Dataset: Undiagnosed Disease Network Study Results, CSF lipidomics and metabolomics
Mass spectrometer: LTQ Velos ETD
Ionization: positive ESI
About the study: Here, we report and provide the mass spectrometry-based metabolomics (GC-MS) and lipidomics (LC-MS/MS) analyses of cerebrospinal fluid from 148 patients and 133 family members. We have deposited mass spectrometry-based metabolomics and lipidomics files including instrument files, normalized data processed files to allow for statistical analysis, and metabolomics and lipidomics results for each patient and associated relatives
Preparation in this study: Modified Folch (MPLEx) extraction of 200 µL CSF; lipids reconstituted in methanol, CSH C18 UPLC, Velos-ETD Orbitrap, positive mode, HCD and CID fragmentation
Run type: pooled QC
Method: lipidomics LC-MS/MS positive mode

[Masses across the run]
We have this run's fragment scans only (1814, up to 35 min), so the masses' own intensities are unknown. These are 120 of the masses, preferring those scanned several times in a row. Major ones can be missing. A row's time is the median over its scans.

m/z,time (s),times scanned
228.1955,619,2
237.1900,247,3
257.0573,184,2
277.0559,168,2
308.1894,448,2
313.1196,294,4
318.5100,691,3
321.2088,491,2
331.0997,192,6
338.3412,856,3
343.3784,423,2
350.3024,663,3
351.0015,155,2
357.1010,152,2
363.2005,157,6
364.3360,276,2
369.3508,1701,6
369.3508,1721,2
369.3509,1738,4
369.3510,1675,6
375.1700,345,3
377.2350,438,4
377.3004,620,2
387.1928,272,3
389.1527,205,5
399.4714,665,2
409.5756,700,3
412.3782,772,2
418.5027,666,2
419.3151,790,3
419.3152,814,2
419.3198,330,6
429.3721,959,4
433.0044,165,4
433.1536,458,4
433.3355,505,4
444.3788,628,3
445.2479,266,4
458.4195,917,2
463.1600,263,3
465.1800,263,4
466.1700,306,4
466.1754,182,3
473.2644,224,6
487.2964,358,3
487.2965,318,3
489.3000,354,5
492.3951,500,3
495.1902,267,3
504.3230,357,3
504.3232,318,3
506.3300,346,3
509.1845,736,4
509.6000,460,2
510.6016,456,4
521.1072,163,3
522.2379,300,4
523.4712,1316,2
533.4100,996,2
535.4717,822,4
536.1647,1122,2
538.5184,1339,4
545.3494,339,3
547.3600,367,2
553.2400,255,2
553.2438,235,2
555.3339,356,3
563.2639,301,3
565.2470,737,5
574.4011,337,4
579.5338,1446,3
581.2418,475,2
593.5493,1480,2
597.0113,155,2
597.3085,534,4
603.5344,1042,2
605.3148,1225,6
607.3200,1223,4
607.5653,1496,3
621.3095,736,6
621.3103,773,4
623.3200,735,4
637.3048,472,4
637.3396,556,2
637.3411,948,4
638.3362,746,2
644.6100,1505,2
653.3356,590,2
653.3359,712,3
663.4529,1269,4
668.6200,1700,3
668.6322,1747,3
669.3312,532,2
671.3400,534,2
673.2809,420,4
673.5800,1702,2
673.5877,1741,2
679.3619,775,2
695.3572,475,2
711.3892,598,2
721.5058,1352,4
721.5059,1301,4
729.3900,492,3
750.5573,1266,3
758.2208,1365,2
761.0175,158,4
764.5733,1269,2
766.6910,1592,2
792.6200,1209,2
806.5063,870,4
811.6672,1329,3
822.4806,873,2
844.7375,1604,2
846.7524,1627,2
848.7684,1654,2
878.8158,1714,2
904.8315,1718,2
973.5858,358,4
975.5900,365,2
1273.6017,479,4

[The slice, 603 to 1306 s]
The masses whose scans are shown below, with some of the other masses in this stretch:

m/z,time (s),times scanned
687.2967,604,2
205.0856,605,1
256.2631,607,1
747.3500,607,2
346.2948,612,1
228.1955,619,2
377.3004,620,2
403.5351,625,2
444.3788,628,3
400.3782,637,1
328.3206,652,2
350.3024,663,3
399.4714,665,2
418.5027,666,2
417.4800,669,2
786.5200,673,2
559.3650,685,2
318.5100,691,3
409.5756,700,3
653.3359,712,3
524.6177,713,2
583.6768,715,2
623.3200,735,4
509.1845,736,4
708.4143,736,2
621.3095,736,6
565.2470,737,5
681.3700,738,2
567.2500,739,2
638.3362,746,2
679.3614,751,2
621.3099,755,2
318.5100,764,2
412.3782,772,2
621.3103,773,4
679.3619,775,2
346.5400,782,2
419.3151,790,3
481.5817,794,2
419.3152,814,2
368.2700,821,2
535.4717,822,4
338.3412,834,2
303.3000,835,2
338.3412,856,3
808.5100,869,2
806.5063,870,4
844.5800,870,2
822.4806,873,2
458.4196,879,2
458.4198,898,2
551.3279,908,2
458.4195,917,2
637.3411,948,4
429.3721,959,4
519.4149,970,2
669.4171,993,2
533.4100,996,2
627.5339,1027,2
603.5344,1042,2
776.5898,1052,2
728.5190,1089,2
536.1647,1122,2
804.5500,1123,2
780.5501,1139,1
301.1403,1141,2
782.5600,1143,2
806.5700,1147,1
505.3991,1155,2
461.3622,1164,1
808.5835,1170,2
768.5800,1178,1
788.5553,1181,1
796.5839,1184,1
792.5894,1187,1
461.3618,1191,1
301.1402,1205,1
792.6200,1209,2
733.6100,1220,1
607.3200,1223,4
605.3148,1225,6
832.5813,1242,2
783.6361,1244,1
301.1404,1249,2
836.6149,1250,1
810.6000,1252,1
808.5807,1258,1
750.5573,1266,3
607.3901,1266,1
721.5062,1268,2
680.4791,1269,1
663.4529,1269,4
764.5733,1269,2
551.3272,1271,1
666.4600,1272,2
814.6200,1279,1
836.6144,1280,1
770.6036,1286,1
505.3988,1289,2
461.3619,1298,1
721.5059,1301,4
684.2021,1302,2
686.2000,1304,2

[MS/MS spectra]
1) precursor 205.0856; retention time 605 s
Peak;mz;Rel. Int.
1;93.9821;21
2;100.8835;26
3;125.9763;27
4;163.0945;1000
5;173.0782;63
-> Tentative composition C12H13O3+. Some main peaks are unassigned, so the spectrum may be mixed.

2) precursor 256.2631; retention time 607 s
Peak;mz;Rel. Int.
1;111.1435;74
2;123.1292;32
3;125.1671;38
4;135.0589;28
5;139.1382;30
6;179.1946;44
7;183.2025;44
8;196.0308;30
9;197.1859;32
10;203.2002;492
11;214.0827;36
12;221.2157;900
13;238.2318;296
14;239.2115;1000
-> Tentative composition C16H34NO+.

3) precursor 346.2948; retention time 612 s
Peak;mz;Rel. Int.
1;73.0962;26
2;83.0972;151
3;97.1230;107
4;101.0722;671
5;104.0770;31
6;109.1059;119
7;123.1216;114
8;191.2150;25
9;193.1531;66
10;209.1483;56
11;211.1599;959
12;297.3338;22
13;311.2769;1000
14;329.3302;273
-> Tentative composition C19H40NO4+. A better scan would help confirm this. Some main peaks are unassigned, so the spectrum may be mixed.

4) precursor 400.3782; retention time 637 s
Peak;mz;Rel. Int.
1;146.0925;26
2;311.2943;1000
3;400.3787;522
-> The ion is C24H50NO3+. Confidence 0.99.
Assigned peaks: 311.2943 C20H39O2+ (loss of C4H11NO) | 400.3787 C24H50NO3+ precursor

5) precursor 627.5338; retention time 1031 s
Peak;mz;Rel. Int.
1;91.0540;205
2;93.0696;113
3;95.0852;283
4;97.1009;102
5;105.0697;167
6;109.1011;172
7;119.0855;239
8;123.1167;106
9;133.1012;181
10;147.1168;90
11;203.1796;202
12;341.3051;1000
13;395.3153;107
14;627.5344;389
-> The ion is C41H71O4+. Confidence 0.96. Likely class: Glycerolipids.
Assigned peaks: 91.0540 C7H7+ | 93.0696 C7H9+ | 95.0852 C7H11+ | 97.1009 C7H13+ | 105.0697 C8H9+ | 109.1011 C8H13+ | 119.0855 C9H11+ | 123.1167 C9H15+ | 133.1012 C10H13+ | 147.1168 C11H15+ | 203.1796 C15H23+ | 341.3051 C21H41O3+ | 395.3153 C24H43O4+ | 627.5344 C41H71O4+ precursor

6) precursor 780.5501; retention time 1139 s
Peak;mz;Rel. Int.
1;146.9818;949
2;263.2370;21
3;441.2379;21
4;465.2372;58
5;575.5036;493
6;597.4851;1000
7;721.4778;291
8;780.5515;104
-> Ion C42H80NNaO8P+, likely [M+Na]+ of C42H80NO8P; structure open. Confidence 0.83. Likely class: Glycerophospholipids.
Assigned peaks: 146.9818 C2H5NaO4P+ | 465.2372 C23H39NaO6P+ | 575.5036 C37H67O4+ | 721.4778 C39H71NaO8P+ (loss of C3H9N) | 780.5515 C42H80NNaO8P+ precursor

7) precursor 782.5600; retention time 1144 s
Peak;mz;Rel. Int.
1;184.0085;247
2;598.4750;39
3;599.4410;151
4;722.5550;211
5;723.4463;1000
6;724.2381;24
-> Tentative composition C42H80NNaO8P+. What was isolated is the M+2 isotope of that ion.

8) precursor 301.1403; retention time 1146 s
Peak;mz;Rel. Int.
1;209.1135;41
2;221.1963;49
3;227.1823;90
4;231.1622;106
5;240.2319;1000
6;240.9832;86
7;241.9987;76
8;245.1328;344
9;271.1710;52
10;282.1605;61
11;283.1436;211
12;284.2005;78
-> The ion is C16H22NaO4+. Another ion of the same compound would help confirm this.

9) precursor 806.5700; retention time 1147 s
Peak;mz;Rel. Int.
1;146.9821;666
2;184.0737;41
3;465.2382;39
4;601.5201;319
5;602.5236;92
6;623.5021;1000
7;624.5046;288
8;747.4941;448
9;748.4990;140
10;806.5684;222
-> Tentative composition C44H82NNaO8P+. Confidence 0.74. Likely class: Glycerophospholipids.
Assigned peaks: 146.9821 C2H5NaO4P+ | 601.5201 C39H69O4+ | 747.4941 C41H73NaO8P+ (loss of C3H9N) | 806.5684 C44H82NNaO8P+ precursor

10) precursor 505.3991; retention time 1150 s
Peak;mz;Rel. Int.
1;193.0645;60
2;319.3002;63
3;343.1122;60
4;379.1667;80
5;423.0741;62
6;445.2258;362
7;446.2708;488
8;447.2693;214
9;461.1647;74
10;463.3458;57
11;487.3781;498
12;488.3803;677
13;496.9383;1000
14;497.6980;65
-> Tentative composition C30H53N2O4+. A better scan would help confirm this. Some main peaks are unassigned, so the spectrum may be mixed.

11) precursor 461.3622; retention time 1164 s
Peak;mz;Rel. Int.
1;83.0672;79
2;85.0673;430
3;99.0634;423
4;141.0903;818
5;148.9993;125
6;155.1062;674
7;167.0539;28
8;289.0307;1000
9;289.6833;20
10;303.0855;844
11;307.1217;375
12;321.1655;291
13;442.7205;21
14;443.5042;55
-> The ion is C29H49O4+. A better scan would help confirm this. Some main peaks are unassigned, so the spectrum may be mixed.

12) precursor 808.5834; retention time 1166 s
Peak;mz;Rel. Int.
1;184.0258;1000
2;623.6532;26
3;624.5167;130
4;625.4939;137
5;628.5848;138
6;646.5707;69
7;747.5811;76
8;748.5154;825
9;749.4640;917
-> Tentative composition C46H83NO8P+. Some main peaks are unassigned, so the spectrum may be mixed.

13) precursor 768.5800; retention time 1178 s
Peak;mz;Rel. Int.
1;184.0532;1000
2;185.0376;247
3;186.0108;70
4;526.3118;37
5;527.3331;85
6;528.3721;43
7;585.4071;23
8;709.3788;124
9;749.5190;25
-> A weak lead: PC 36:3, C44H82NO8P, [M+H-H2O]+. What was isolated is the M+2 isotope of that ion. Confidence 0.59.

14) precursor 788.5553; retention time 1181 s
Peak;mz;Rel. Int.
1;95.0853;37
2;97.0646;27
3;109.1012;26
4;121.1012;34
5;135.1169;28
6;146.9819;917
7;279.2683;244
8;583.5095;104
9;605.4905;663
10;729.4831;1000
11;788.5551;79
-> Likely the lipid PC O-36:5 (C44H80NO7P, [M+Na]+). Confidence 0.89.
Assigned peaks: 146.9819 C2H5NaO4P+ | 279.2683 C19H35O+ | 583.5095 C39H67O3+ | 729.4831 C41H71NaO7P+ (loss of C3H9N) | 788.5551 C44H80NNaO7P+ precursor

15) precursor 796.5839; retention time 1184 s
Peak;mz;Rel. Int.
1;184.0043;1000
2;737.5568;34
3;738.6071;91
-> Tentative composition C45H83NO8P+.

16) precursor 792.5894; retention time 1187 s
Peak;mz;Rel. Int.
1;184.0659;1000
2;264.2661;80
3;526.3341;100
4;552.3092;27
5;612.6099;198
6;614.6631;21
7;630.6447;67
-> Tentative composition C46H83NO7P+.

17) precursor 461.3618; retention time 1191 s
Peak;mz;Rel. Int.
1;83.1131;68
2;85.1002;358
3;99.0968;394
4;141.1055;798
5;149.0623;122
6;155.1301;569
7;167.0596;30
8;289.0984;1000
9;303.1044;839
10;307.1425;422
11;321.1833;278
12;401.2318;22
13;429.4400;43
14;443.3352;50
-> The ion is C29H49O4+. A better scan would help confirm this. Some main peaks are unassigned, so the spectrum may be mixed.

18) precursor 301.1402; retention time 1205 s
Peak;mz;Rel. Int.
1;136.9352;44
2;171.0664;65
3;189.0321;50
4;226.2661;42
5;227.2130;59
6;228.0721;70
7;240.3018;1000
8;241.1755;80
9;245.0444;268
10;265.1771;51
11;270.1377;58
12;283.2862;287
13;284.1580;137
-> The ion is C16H22NaO4+. Another ion of the same compound would help confirm this.

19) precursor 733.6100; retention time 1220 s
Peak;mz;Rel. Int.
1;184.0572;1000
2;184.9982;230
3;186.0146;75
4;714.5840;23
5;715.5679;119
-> Tentative composition C42H86O7P+. A better scan would help confirm this.

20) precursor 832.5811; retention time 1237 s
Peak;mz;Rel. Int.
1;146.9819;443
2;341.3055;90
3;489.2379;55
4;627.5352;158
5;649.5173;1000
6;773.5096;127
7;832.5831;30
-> A weak lead: PC 38:4, C46H84NO8P, [M+Na]+. Confidence 0.50.
Assigned peaks: 146.9819 C2H5NaO4P+ | 341.3055 C21H41O3+ | 489.2379 C25H39NaO6P+ | 627.5352 C41H71O4+ | 773.5096 C43H75NaO8P+ (loss of C3H9N) | 832.5831 C46H84NNaO8P+ precursor

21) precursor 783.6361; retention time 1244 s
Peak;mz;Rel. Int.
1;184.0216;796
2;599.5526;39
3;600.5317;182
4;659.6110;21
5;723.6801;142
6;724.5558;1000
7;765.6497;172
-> Tentative composition C45H88N2O6P+. A better scan would help confirm this.

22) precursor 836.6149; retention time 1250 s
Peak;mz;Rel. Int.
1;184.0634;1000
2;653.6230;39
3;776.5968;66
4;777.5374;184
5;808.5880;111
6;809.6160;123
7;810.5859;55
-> Tentative composition C48H87NO8P+. A better scan would help confirm this.

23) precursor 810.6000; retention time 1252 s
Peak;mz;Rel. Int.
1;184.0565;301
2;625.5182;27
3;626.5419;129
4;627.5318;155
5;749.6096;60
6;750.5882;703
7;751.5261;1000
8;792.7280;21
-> Likely the lipid PC 38:4 (C46H84NO8P, [M+H]+).

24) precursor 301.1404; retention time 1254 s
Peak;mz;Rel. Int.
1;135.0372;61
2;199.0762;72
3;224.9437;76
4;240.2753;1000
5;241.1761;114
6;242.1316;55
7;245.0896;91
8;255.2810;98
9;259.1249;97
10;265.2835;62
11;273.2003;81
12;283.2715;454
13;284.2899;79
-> Tentative composition C16H22NaO4+. A better scan would help confirm this.

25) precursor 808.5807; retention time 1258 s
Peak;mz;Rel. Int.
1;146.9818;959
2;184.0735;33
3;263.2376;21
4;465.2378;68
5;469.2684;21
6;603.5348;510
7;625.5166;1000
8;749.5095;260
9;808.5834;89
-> Ion C44H84NNaO8P+, likely [M+Na]+ of C44H84NO8P; structure open. Confidence 0.70. Likely class: Glycerophospholipids.
Assigned peaks: 146.9818 C2H5NaO4P+ | 465.2378 C23H39NaO6P+ | 603.5348 C39H71O4+ | 749.5095 C41H75NaO8P+ (loss of C3H9N) | 808.5834 C44H84NNaO8P+ precursor

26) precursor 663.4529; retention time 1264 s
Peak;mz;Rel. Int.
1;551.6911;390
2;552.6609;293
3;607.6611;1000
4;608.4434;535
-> The ion is C42H64O4P+. A better scan would help confirm this. Some main peaks are unassigned, so the spectrum may be mixed.

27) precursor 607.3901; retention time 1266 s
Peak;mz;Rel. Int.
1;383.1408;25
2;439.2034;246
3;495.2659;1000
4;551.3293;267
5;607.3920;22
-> Ion C38H56O4P+, likely [M+H]+ of C38H55O4P; structure open. Confidence 0.88. Likely class: Organic phosphoric acids and derivatives.
Structure candidates for C38H55O4P [M+H]+, most likely first: CC(C)(C)c1ccc(OP(=O)(Oc2ccc(C(C)(C)C)cc2C(C)(C)C)Oc2ccc(C(C)(C)C)cc2C(C)(C)C)cc1 (in silico), p=0.16 | (2-tert-butylphenyl) bis(2,4-ditert-butylphenyl) phosphate, CC(C)(C)c1ccc(OP(=O)(Oc2ccccc2C(C)(C)C)Oc2ccc(C(C)(C)C)cc2C(C)(C)C)c(C(C)(C)C)c1, p=0.04 | something else, p=0.80
Assigned peaks: 439.2034 C26H32O4P+ | 495.2659 C30H40O4P+ | 551.3293 C34H48O4P+ (loss of C4H8) | 607.3920 C38H56O4P+ precursor

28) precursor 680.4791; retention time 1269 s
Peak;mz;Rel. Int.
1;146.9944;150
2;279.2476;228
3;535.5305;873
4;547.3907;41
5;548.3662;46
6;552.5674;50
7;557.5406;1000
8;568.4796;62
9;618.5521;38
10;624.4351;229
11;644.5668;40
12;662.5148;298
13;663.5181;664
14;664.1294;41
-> Tentative composition C42H67NO4P+. Another ion of the same compound would help confirm this. Some main peaks are unassigned, so the spectrum may be mixed.

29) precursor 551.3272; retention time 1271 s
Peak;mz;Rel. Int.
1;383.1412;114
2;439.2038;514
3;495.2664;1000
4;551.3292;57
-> Ion C34H48O4P+, likely [M+H]+ of C34H47O4P; structure open. Confidence 0.75.
Structure candidates for C34H47O4P [M+H]+, most likely first: bis(2,4-ditert-butylphenyl) phenyl phosphate, CC(C)(C)c1ccc(OP(=O)(Oc2ccccc2)Oc2ccc(C(C)(C)C)cc2C(C)(C)C)c(C(C)(C)C)c1, p=0.28 | CC(C)(C)c1ccc(OP(=O)(Oc2ccc(C(C)(C)C)cc2)Oc2ccc(C(C)(C)C)cc2C(C)(C)C)cc1 (in silico), p=0.03 | something else, p=0.69
Assigned peaks: 383.1412 C22H24O4P+ | 439.2038 C26H32O4P+ | 495.2664 C30H40O4P+ (loss of C4H8) | 551.3292 C34H48O4P+ precursor

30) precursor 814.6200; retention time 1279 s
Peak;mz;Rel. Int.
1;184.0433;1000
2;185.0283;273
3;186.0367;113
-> Tentative composition C46H87NO8P+. What was isolated is the M+2 isotope of that ion. Confidence 0.60.

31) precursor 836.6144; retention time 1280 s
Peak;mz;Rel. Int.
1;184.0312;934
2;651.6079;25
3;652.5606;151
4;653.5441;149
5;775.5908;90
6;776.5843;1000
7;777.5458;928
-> Tentative composition C48H87NO8P+. A better scan would help confirm this. Confidence 0.72.
Assigned peaks: 777.5458 C45H78O8P+ (loss of C3H9N)

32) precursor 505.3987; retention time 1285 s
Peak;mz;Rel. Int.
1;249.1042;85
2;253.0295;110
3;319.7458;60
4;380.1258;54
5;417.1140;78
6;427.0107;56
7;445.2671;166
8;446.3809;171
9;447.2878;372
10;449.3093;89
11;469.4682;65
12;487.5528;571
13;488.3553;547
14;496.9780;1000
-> Tentative composition C30H53N2O4+. A better scan would help confirm this. Some main peaks are unassigned, so the spectrum may be mixed.

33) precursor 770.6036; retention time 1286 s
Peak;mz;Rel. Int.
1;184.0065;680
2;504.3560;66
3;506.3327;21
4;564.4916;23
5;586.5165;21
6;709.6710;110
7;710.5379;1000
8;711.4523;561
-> Tentative composition C44H85NO7P+. Some main peaks are unassigned, so the spectrum may be mixed.

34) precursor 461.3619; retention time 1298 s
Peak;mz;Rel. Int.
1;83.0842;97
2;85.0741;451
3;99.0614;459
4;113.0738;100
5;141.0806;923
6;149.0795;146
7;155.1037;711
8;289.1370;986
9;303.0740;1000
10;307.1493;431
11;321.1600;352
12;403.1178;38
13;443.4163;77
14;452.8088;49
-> The ion is C29H49O4+. A better scan would help confirm this. Some main peaks are unassigned, so the spectrum may be mixed.

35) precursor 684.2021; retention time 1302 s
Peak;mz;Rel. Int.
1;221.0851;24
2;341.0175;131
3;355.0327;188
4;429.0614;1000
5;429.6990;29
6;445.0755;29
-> Likely siloxane background ion. A better scan would help confirm this. Confidence 0.93.

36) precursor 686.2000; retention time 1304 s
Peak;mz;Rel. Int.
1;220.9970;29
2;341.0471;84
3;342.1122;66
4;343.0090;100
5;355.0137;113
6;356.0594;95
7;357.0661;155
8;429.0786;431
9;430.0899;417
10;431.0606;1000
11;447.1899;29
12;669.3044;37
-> Likely siloxane background ion. A better scan would help confirm this. Confidence 0.93.

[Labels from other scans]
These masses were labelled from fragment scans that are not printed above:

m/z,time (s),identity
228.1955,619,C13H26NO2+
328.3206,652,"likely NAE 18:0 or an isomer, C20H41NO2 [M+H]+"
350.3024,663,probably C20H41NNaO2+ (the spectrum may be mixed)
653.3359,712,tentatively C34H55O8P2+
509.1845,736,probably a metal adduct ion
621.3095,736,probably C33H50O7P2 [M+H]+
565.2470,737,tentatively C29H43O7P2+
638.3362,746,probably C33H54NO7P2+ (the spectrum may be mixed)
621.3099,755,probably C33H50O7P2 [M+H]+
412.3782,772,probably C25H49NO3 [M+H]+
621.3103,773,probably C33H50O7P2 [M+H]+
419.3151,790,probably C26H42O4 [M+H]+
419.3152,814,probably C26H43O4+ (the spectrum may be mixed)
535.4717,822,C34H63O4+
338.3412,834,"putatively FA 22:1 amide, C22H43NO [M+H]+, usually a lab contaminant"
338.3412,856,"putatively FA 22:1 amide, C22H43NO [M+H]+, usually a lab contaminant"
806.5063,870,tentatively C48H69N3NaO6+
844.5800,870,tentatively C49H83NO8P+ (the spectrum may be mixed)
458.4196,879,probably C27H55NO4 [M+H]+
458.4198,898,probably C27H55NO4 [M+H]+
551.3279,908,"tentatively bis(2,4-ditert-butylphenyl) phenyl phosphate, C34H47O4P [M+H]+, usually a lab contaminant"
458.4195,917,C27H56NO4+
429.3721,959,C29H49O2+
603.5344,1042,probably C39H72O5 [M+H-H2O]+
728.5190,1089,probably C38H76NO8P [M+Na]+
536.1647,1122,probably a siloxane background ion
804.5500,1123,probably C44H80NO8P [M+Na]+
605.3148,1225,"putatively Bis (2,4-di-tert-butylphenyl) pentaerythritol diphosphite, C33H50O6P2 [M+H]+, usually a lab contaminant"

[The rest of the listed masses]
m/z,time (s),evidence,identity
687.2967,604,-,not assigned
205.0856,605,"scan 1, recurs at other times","tentatively C12H13O3+ (the spectrum may be mixed) (perhaps background, or a peak's tail)"
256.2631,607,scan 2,tentatively C16H34NO+
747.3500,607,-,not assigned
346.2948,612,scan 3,tentatively C19H40NO4+ (the spectrum may be mixed)
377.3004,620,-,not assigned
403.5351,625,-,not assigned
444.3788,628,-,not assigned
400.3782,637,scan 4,C24H50NO3+
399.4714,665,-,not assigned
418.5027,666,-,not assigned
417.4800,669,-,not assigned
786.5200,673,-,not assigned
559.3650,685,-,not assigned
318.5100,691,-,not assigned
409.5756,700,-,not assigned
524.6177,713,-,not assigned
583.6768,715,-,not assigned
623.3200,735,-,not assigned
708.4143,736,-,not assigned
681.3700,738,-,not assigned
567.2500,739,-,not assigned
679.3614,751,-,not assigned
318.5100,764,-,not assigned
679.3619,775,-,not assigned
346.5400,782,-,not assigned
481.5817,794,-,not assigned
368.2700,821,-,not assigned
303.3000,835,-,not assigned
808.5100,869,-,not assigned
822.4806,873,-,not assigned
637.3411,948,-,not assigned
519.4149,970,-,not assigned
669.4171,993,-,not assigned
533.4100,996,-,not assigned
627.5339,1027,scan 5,C41H71O4+
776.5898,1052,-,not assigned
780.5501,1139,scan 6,probably C42H80NO8P [M+Na]+
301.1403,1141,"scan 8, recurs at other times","probably C16H22NaO4+ (perhaps background, or a peak's tail)"
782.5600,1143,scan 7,perhaps an isotope peak of C42H80NNaO8P+
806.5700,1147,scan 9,tentatively C44H82NNaO8P+
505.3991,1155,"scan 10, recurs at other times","tentatively C30H53N2O4+ (the spectrum may be mixed) (perhaps background, or a peak's tail)"
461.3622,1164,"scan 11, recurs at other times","probably C29H49O4+ (the spectrum may be mixed) (perhaps background, or a peak's tail)"
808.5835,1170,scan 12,tentatively C46H83NO8P+ (the spectrum may be mixed)
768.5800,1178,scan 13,perhaps an isotope peak of C44H81NO7P+
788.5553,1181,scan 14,"likely PC O-36:5, C44H80NO7P [M+Na]+"
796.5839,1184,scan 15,tentatively C45H83NO8P+
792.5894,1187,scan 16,tentatively C46H83NO7P+
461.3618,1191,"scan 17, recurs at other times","probably C29H49O4+ (the spectrum may be mixed) (perhaps background, or a peak's tail)"
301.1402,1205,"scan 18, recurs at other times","probably C16H22NaO4+ (perhaps background, or a peak's tail)"
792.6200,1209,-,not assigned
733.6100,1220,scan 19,tentatively C42H86O7P+
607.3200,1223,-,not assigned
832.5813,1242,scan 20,"tentatively PC 38:4, C46H84NO8P [M+Na]+"
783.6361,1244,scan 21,tentatively C45H88N2O6P+
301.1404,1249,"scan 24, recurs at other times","tentatively C16H22NaO4+ (perhaps background, or a peak's tail)"
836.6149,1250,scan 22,tentatively C48H87NO8P+
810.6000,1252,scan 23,"likely PC 38:4, C46H84NO8P [M+H]+"
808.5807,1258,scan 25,probably C44H84NO8P [M+Na]+
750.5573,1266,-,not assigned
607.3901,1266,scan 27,probably C38H55O4P [M+H]+
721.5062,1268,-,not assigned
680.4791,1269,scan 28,tentatively C42H67NO4P+ (the spectrum may be mixed)
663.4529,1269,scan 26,probably C42H64O4P+ (the spectrum may be mixed)
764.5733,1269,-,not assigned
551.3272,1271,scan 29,probably C34H47O4P [M+H]+
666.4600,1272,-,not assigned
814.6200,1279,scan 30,perhaps an isotope peak of C46H87NO8P+
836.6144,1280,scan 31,tentatively C48H87NO8P+
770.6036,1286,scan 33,tentatively C44H85NO7P+ (the spectrum may be mixed)
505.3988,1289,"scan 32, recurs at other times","tentatively C30H53N2O4+ (the spectrum may be mixed) (perhaps background, or a peak's tail)"
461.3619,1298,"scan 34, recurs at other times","probably C29H49O4+ (the spectrum may be mixed) (perhaps background, or a peak's tail)"
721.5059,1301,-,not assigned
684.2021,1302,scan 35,probably a siloxane background ion
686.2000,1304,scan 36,probably a siloxane background ion